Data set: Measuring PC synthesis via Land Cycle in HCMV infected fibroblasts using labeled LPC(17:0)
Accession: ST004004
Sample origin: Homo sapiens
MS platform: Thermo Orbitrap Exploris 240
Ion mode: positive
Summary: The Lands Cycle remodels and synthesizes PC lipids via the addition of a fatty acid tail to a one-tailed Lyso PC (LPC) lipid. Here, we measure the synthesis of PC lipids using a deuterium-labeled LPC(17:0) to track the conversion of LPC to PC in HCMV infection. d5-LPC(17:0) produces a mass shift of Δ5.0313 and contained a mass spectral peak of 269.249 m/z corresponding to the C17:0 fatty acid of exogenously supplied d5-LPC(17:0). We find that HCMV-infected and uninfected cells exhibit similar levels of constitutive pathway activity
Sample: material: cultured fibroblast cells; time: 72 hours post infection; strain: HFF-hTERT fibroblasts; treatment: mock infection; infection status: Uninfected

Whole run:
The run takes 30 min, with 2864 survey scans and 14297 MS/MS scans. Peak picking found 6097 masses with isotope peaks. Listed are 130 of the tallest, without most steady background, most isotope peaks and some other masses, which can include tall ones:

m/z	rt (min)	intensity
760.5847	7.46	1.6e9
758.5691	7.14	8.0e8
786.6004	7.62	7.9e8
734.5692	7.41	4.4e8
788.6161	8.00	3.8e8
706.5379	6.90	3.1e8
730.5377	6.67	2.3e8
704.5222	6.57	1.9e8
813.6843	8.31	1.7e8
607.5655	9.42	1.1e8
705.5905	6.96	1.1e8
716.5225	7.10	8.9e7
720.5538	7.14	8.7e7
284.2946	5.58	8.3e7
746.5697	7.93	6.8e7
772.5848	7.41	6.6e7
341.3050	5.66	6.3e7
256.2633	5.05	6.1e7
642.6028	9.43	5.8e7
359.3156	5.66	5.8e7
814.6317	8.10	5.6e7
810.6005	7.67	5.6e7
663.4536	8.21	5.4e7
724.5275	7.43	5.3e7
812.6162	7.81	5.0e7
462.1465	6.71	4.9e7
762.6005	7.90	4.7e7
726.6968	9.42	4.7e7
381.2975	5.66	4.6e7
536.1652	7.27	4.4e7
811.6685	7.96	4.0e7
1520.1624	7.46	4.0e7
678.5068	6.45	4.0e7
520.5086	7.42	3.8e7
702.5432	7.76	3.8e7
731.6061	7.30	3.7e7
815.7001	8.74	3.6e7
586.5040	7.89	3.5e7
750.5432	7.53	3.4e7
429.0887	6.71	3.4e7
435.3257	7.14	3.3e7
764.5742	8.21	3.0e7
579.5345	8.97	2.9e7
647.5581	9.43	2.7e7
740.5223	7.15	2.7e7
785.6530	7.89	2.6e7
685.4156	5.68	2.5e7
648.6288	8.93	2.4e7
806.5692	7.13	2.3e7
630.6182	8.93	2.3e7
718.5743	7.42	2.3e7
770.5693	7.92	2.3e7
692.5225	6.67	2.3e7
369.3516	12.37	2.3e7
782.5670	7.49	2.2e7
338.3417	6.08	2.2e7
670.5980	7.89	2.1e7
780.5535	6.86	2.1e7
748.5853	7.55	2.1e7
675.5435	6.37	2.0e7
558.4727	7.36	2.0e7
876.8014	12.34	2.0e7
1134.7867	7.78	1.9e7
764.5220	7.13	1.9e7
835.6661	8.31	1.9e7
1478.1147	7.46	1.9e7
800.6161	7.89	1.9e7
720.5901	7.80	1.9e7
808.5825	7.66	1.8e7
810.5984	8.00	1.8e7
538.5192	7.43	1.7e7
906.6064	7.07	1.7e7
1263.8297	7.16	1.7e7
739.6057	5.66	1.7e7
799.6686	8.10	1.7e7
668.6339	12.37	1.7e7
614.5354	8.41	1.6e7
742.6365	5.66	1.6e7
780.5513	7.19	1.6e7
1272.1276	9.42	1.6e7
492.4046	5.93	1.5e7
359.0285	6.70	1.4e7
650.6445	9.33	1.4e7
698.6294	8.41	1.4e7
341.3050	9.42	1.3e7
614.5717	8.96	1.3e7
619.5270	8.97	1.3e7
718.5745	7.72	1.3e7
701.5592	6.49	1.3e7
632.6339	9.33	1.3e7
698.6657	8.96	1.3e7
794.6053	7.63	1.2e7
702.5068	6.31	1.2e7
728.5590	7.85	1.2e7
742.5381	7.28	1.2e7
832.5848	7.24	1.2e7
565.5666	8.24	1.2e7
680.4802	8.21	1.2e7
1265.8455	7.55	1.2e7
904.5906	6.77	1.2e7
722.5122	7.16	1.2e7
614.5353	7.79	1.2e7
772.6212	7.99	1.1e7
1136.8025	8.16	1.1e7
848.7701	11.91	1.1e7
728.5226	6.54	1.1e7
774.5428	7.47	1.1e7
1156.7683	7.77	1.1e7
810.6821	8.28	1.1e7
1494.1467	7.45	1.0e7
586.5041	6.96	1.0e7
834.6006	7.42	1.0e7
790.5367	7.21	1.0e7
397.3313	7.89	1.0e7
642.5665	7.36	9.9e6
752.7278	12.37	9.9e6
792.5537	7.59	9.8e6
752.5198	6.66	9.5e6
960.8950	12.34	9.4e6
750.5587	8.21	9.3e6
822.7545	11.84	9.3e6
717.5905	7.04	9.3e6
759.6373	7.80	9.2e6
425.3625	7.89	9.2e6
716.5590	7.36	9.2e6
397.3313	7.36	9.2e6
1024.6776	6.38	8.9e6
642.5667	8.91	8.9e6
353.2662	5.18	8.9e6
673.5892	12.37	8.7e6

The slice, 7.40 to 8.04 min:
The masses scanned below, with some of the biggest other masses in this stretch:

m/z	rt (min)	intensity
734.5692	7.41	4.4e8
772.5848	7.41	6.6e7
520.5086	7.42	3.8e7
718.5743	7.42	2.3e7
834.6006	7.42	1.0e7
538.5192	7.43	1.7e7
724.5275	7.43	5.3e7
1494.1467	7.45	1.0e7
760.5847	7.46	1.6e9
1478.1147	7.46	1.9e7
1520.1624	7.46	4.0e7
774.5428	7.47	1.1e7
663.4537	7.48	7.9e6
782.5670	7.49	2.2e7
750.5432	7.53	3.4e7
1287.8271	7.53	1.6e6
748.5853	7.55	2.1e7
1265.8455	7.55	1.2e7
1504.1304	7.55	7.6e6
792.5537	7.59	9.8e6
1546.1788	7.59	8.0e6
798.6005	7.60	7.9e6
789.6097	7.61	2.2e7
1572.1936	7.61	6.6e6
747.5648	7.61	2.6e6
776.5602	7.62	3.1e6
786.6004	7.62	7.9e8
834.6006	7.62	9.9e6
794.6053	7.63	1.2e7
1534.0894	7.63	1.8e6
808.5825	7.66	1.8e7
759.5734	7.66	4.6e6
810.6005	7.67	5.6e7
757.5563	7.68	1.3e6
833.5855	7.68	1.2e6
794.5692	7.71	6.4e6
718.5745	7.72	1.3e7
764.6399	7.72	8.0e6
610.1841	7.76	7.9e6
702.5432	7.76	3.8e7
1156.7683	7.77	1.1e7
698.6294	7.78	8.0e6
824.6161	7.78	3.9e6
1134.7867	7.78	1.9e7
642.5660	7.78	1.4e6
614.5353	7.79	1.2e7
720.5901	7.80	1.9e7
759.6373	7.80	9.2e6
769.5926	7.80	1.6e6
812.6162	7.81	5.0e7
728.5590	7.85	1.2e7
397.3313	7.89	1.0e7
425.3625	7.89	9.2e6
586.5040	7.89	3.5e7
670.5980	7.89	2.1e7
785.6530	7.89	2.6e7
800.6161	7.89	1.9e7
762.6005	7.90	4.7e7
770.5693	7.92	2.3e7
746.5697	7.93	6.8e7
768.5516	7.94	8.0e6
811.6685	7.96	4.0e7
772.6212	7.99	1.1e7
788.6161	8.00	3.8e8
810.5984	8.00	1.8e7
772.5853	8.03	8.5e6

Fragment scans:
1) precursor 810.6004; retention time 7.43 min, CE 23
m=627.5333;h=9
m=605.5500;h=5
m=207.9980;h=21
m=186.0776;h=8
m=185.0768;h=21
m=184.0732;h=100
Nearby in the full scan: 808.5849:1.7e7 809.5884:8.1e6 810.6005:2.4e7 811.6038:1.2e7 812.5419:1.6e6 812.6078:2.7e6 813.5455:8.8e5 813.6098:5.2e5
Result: [M+H]+ of PC 38:4, C46H84NO8P (rule-based lipid annotation).
Peak assignments: 184.0732: C5H15NO4P+; 605.5500: C39H73O4+; 627.5333: C41H71O4+ (loss of C5H14NO4P)

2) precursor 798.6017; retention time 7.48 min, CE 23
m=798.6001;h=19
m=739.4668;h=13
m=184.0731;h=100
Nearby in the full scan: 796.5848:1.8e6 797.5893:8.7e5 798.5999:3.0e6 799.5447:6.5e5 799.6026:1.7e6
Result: Ion formula C45H85NO8P+; adduct and structure open. Likely class: Glycerophospholipids.
Peak assignments: 184.0731: C5H15NO4P+; 798.6001: C45H85NO8P+ (precursor)

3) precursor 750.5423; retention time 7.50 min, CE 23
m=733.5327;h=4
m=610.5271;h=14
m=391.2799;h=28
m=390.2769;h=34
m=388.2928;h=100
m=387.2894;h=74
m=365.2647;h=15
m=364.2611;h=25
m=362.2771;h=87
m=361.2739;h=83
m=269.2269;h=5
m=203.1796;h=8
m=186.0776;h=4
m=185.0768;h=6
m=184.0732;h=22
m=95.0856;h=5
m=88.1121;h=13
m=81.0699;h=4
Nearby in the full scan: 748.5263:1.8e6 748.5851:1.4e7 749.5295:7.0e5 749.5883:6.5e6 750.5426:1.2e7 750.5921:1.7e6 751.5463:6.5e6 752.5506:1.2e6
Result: Ion formula C43H77NO7P+; adduct and structure open.
Peak assignments: 81.0699: C6H9+; 88.1121: C5H14N+; 95.0856: C7H11+; 184.0732: C5H15NO4P+; 203.1796: C15H23+; 269.2269: C20H29+; 361.2739: C23H37O3+; 364.2611: C18H39NO4P+; 387.2894: C25H39O3+; 390.2769: C20H41NO4P+

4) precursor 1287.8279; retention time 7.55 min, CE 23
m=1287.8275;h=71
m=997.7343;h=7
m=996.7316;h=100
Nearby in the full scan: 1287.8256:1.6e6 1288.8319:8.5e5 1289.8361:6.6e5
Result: C65H120N2NaO21+; most likely C65H120N2O21 as [M+Na]+. No structure assigned. Likely class: Sphingolipids.
Ranked candidates for C65H120N2O21 [M+Na]+: GM3 d18:1/24:0, CCCCCCCCCCCCCC=CC(O)C(COC1OC(CO)C(OC2OC(CO)C(O)C(OC3(C(=O)O)CC(O)C(NC(C)=O)C(C(O)C(O)CO)O3)C2O)C(O)C1O)NC(=O)CCCCCCCCCCCCCCCCCCCCCCC: 0.14; CCCCCCCCCCCCCCCCCCCCCC=CC(O)C(COC1OC(CO)C(OC2OC(CO)C(O)C(OC3(C(=O)O)CC(O)C(NC(C)=O)C(C(O)C(O)CO)O3)C2O)C(O)C1O)NC(=O)CCCCCCCCCCCCCCC: 0.05; CCCCCCCCCCCCCCCCCCCC=CC(O)C(COC1OC(CO)C(OC2OC(CO)C(O)C(OC3(C(=O)O)CC(O)C(NC(C)=O)C(C(O)C(O)CO)O3)C2O)C(O)C1O)NC(=O)CCCCCCCCCCCCCCCCC: 0.04; GM3 d20:1/22:0, CCCCCCCCCCCCCCCC=CC(O)C(COC1OC(CO)C(OC2OC(CO)C(O)C(OC3(C(=O)O)CC(O)C(NC(C)=O)C(C(O)C(O)CO)O3)C2O)C(O)C1O)NC(=O)CCCCCCCCCCCCCCCCCCCCC: 0.03; not listed: 0.74

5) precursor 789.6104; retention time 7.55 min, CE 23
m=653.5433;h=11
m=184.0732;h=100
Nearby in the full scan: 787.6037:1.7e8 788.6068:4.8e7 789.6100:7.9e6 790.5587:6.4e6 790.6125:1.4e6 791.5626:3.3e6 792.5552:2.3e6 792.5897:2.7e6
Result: Tentative composition C43H86N2O8P+.
Peak assignments: 184.0732: C5H15NO4P+

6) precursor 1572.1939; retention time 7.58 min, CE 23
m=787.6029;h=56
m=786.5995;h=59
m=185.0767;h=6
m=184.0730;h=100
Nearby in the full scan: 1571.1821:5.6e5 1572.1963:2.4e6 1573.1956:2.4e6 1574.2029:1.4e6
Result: Ion formula C88H169N2O16P2+; adduct and structure open. Another ion of the same compound would help confirm this. Some main peaks are unassigned, so the spectrum may be mixed.

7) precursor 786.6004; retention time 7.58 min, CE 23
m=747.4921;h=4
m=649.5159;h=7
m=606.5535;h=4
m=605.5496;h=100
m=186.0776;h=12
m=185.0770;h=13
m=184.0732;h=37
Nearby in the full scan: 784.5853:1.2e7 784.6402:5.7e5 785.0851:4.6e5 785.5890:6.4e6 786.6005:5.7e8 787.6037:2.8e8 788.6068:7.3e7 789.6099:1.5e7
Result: Tentative composition C44H85NO8P+. Likely class: Glycerophospholipids.
Peak assignments: 184.0732: C5H15NO4P+; 605.5496: C39H73O4+ (loss of C5H12NO4P); 649.5159: C36H74O7P+ (loss of C8H11NO)

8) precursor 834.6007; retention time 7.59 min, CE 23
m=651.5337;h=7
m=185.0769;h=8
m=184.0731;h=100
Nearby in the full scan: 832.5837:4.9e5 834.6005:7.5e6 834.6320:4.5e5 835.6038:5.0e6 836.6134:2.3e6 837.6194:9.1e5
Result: phosphatidylcholine; PC 40:6; C48H84NO8P; [M+H]+. Sum composition; the individual chains are not resolved.
Peak assignments: 184.0731: C5H15NO4P+

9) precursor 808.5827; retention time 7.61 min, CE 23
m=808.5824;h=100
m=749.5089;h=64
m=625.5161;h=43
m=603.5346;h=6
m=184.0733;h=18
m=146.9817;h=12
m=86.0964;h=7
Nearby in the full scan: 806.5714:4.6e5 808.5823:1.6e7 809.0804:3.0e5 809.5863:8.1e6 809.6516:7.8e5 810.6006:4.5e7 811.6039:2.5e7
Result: Elutes with scan 7, and together they fit one molecule, C44H84NO8P, as [M+H]+ there and [M+Na]+ here. That would make the ion C44H84NNaO8P+.
Peak assignments: 86.0964: C5H12N+; 146.9817: C2H5NaO4P+; 603.5346: C39H71O4+; 749.5089: C41H75NaO8P+ (loss of C3H9N); 808.5824: C44H84NNaO8P+ (precursor)

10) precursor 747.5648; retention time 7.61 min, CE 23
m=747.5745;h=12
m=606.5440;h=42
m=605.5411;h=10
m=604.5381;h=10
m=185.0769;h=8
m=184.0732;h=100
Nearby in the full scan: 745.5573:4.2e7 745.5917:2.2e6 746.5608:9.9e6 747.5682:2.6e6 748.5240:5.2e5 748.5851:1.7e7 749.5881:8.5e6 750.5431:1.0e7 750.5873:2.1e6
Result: Tentative composition C40H80N2O8P+. Another ion of the same compound would help confirm this.
Peak assignments: 184.0732: C5H15NO4P+; 606.5440: C38H72NO4+ (loss of C2H8NO4P)

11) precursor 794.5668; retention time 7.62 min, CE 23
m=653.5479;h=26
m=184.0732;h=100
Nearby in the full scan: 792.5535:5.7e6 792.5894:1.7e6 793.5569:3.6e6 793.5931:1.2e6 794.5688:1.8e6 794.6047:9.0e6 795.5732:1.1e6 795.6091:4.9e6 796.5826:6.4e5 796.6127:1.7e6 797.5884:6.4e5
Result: Ion formula C45H81NO8P+; adduct and structure open. Likely class: Glycerophospholipids. This scan alone may not settle the call. The spectrum may be mixed.
Peak assignments: 184.0732: C5H15NO4P+

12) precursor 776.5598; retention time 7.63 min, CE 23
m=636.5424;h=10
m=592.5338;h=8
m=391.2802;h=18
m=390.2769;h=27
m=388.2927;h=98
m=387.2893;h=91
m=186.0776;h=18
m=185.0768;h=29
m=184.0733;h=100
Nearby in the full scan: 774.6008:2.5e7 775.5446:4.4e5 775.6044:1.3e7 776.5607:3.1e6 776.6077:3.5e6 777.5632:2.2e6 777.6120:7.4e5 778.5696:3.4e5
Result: Ion formula C45H79NO7P+; adduct and structure open. Likely class: Glycerophospholipids.
Peak assignments: 184.0733: C5H15NO4P+; 387.2893: C25H39O3+; 390.2769: C20H41NO4P+

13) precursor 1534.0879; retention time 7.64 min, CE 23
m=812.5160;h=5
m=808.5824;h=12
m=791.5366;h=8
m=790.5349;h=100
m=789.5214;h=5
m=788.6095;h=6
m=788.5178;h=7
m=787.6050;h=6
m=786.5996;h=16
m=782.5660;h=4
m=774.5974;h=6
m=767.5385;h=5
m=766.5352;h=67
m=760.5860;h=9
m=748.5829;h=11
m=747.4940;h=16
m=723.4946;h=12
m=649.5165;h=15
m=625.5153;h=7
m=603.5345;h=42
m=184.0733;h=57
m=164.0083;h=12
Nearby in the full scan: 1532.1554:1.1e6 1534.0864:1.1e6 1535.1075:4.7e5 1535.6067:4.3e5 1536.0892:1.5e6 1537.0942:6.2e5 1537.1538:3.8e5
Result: Tentative composition C84H156N2NaO16P2+. Another ion of the same compound would help confirm this. Some main peaks are unassigned, so the spectrum may be mixed.

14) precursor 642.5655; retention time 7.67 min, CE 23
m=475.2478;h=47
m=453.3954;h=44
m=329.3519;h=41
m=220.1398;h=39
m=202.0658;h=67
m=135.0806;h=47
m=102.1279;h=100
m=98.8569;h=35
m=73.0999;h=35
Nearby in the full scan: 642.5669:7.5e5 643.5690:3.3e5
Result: Ion formula C38H76NO6+; adduct and structure open. This scan alone may not settle the call.

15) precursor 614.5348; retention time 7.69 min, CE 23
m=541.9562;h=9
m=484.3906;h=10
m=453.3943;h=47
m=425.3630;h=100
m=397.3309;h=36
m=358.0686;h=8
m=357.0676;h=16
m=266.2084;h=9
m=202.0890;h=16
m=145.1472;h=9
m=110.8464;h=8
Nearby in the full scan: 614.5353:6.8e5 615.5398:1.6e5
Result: C36H72NO6+; most likely C36H68O6 as [M+NH4]+. No structure assigned. Likely class: Glycerolipids. This scan alone may not settle the call.
Peak assignments: 397.3309: C24H45O4+; 425.3630: C26H49O4+ (loss of C10H23NO2); 453.3943: C28H53O4+ (loss of C8H19NO2)

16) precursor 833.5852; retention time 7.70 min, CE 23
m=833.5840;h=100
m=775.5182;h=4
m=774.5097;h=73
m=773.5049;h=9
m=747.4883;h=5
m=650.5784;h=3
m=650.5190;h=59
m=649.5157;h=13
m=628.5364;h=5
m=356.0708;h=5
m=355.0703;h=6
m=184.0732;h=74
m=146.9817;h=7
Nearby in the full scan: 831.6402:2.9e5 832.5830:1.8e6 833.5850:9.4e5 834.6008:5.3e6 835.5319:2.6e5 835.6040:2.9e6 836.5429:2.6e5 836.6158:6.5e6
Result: Tentative composition C46H84NNaO8P+. Likely class: Glycerophospholipids. What was isolated is the M+1 isotope of that ion.

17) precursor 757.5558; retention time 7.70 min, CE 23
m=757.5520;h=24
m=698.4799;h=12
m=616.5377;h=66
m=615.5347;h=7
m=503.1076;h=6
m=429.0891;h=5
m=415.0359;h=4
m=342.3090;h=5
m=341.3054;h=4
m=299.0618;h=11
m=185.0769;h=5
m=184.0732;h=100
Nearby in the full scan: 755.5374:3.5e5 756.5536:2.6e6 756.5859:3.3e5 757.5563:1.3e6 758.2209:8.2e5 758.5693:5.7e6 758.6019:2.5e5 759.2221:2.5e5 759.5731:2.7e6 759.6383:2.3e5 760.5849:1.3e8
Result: Ion formula C42H79NO8P+; adduct and structure open. What was isolated is the M+1 isotope of that ion.

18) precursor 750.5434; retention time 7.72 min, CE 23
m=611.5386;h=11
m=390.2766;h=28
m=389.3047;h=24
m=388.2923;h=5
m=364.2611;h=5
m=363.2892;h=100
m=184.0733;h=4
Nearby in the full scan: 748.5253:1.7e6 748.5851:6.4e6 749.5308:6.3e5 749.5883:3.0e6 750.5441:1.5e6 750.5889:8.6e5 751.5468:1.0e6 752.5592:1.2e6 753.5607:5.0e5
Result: C43H77NO7P+; most likely C43H76NO7P as [M+H]+. No structure assigned. Likely class: Glycerophospholipids.
Peak assignments: 184.0733: C5H15NO4P+; 363.2892: C23H39O3+; 364.2611: C18H39NO4P+; 389.3047: C25H41O3+; 390.2766: C20H41NO4P+; 611.5386: C41H71O3+ (loss of C2H6NO4P)

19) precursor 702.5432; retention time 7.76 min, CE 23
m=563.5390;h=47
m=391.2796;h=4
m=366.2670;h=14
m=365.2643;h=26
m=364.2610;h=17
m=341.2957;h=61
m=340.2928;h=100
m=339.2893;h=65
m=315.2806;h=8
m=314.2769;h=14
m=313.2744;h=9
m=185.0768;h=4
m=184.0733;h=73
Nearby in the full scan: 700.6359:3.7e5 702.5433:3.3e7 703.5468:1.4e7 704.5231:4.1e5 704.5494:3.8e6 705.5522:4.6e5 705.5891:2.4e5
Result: Ion formula C39H77NO7P+; adduct and structure open. Likely class: Glycerophospholipids.
Peak assignments: 184.0733: C5H15NO4P+; 313.2744: C19H37O3+; 339.2893: C21H39O3+; 364.2610: C18H39NO4P+; 563.5390: C37H71O3+ (loss of C2H6NO4P)

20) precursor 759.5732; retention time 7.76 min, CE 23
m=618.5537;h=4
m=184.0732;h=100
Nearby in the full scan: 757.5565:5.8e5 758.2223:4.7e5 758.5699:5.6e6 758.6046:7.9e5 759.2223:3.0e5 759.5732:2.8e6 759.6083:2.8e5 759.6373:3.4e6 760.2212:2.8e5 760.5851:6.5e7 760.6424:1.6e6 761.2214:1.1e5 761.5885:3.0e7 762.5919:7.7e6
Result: Likely the lipid PC 34:2 (C42H80NO8P, [M+H]+). What was isolated is the M+1 isotope of that ion. The spectrum may be mixed.

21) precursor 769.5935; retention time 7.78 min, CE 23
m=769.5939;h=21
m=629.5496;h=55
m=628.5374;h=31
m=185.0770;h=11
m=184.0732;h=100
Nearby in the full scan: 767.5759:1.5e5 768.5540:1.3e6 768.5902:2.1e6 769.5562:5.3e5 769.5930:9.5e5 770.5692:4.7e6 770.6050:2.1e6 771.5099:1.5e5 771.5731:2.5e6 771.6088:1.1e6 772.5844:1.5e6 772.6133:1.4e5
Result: Likely the lipid PC O-36:4 (C44H82NO7P, [M+H]+). What was isolated is the M+1 isotope of that ion.

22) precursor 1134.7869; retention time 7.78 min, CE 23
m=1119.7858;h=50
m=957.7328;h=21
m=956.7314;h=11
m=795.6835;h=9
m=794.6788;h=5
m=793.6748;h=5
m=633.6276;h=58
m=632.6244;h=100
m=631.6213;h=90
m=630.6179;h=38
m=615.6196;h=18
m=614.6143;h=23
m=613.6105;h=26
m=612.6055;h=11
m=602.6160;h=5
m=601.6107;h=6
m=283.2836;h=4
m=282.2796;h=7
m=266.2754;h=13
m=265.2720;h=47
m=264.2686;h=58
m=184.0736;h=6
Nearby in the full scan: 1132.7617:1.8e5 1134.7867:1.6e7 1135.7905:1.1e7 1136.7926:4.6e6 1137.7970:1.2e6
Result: Tentatively CCCCCCCCC=CCCCCCCCC(=O)NC(COC1OC(CO)C(OC2OC(CO)C(OC3OC(CO)C(O)C(O)C3O)C(O)C2O)C(O)C1O)C(O)C=CCCCCCCCCCCCCCCCCCCC or a related isomer (C60H111NO18, [M+H]+).

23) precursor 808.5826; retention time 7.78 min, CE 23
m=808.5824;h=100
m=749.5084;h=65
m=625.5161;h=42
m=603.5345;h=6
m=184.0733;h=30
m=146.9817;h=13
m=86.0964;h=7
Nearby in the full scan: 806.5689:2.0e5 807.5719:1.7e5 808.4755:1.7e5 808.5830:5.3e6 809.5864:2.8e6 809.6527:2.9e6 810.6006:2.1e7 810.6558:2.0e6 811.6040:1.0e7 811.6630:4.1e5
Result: This mass peaks at the same time as that of scan 7, and the two masses fit one molecule, C44H84NO8P, as [M+H]+ there and [M+Na]+ here. So this ion is probably C44H84NNaO8P+.
Peak assignments: 86.0964: C5H12N+; 146.9817: C2H5NaO4P+; 603.5345: C39H71O4+; 749.5084: C41H75NaO8P+ (loss of C3H9N); 808.5824: C44H84NNaO8P+ (precursor)

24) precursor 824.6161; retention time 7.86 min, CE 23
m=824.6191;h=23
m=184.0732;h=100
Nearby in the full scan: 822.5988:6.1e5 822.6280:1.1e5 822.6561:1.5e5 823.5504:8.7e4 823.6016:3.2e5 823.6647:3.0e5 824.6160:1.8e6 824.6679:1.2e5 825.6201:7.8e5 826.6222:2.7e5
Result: C47H87NO8P+; most likely C47H86NO8P as [M+H]+. No structure assigned. Likely class: Glycerophospholipids.
Peak assignments: 184.0732: C5H15NO4P+; 824.6191: C47H87NO8P+ (precursor)

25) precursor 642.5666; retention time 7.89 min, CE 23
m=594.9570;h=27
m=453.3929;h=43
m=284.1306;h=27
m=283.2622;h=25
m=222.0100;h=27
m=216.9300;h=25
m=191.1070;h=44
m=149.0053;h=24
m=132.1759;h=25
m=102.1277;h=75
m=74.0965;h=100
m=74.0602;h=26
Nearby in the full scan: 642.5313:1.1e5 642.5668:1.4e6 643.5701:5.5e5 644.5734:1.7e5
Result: Tentative composition C38H76NO6+.
Peak assignments: 191.1070: C12H15O2+; 283.2622: C18H35O2+; 453.3929: C28H53O4+ (loss of C10H23NO2)

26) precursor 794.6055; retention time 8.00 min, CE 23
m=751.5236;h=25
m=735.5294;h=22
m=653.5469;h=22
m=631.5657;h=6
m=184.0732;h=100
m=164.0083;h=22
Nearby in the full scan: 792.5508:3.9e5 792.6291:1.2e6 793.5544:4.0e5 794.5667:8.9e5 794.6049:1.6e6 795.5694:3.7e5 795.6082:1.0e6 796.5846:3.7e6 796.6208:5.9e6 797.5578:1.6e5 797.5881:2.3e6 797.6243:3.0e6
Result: Likely the lipid PC O-38:5 (C46H84NO7P, [M+H]+).
Peak assignments: 184.0732: C5H15NO4P+; 631.5657: C41H75O4+ (loss of C5H10NO3P); 653.5469: C36H78O7P+ (loss of C10H7N)

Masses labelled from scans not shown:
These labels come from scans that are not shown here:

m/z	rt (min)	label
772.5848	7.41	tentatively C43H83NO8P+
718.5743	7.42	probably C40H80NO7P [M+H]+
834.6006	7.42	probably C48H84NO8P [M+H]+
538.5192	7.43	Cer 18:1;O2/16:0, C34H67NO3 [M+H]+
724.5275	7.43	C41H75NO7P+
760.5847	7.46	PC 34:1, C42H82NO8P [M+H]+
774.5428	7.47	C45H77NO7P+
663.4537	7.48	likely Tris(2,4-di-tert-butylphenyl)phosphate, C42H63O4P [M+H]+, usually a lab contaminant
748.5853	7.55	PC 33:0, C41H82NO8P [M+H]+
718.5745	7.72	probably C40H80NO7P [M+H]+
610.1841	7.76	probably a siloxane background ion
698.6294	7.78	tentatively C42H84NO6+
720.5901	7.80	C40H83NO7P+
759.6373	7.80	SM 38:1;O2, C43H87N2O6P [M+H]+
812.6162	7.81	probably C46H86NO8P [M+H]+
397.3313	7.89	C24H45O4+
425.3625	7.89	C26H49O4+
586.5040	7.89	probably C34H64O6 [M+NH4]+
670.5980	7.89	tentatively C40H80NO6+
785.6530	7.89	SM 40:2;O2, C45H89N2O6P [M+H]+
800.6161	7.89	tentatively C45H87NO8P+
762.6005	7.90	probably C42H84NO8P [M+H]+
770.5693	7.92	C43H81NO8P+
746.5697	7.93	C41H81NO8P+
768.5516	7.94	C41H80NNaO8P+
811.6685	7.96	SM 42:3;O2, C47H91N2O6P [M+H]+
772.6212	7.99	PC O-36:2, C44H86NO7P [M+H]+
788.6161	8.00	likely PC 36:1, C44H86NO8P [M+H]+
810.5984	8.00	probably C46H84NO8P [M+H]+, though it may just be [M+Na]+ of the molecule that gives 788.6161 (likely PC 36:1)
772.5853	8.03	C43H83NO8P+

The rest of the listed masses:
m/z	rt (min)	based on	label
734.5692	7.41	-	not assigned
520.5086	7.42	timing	probably [M+H-H2O]+ of the molecule that gives 538.5192 (Cer 18:1;O2/16:0)
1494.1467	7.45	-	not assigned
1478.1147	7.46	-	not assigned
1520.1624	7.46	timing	probably [2M+H]+ of the molecule that gives 760.5847 (PC 34:1)
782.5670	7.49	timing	probably [M+Na]+ of the molecule that gives 760.5847 (PC 34:1)
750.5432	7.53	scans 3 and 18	probably C43H76NO7P [M+H]+
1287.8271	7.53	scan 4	probably C65H120N2O21 [M+Na]+
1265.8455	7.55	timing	probably [M+H]+ of the molecule that gives 1287.8271 (C65H120N2O21)
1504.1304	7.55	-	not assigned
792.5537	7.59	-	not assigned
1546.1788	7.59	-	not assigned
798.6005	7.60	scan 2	C45H85NO8P+
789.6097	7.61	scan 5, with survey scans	probably an isotope peak of 786.6004, and not the ion that its scan alone suggests
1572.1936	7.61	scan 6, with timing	probably [2M+H]+ of the molecule that gives 786.6004 (tentatively C44H84NO8P)
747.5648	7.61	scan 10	tentatively C40H80N2O8P+
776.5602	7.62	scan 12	C45H79NO7P+
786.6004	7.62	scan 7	tentatively C44H85NO8P+, which with 808.5825 and 1572.1936 fits [M+H]+ of C44H84NO8P
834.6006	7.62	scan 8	PC 40:6, C48H84NO8P [M+H]+
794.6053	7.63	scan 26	likely PC O-38:5, C46H84NO7P [M+H]+
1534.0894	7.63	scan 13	tentatively C84H156N2NaO16P2+ (the spectrum may be mixed)
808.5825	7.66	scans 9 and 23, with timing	probably [M+Na]+ of the molecule that gives 786.6004 (tentatively C44H84NO8P)
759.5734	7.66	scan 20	perhaps an isotope peak of C42H81NO8P+
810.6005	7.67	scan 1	PC 38:4, C46H84NO8P [M+H]+
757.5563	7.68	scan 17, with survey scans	probably an isotope peak of 756.5533
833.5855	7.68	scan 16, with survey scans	probably an isotope peak of 832.5830
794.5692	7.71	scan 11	probably C45H81NO8P+ (the spectrum may be mixed)
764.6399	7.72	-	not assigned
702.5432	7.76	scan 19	C39H77NO7P+
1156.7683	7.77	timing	probably [M+Na]+ of the molecule that gives 1134.7867 (C60H111NO18)
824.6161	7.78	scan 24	probably C47H86NO8P [M+H]+
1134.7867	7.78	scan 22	tentatively CCCCCCCCC=CCCCCCCCC(=O)NC(COC1OC(CO)C(OC2OC(CO)C(OC3OC(CO)C(O)C(O)C3O)C(O)C2O)C(O)C1O)C(O)C=CCCCCCCCCCCCCCCCCCCC or an isomer, C60H111NO18 [M+H]+
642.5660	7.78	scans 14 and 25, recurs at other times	probably C38H76NO6+ (perhaps background, or a peak's tail)
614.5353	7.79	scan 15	probably C36H68O6 [M+NH4]+
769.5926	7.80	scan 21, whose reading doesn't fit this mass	not assigned
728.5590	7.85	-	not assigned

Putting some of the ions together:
- At 7.43 min, 2 masses probably come from one molecule, Cer 18:1;O2/16:0 (C34H67NO3): 538.5192 [M+H]+ and 520.5086 [M+H-H2O]+.
- At 7.46 min, 3 masses probably come from one molecule, PC 34:1 (C42H82NO8P): 760.5847 [M+H]+, 782.5670 [M+Na]+ and 1520.1624 [2M+H]+.
- At 7.53 min, 2 masses probably come from one molecule, C65H120N2O21: 1287.8271 [M+Na]+ and 1265.8455 [M+H]+.
- At 7.62 min, 3 masses probably come from one molecule, C44H84NO8P: 786.6004 [M+H]+, 808.5825 [M+Na]+ and 1572.1936 [2M+H]+.
- At 7.78 min, 2 masses probably come from one molecule, tentatively CCCCCCCCC=CCCCCCCCC(=O)NC(COC1OC(CO)C(OC2OC(CO)C(OC3OC(CO)C(O)C(O)C3O)C(O)C2O)C(O)C1O)C(O)C=CCCCCCCCCCCCCCCCCCCC or an isomer (C60H111NO18): 1134.7867 [M+H]+ and 1156.7683 [M+Na]+.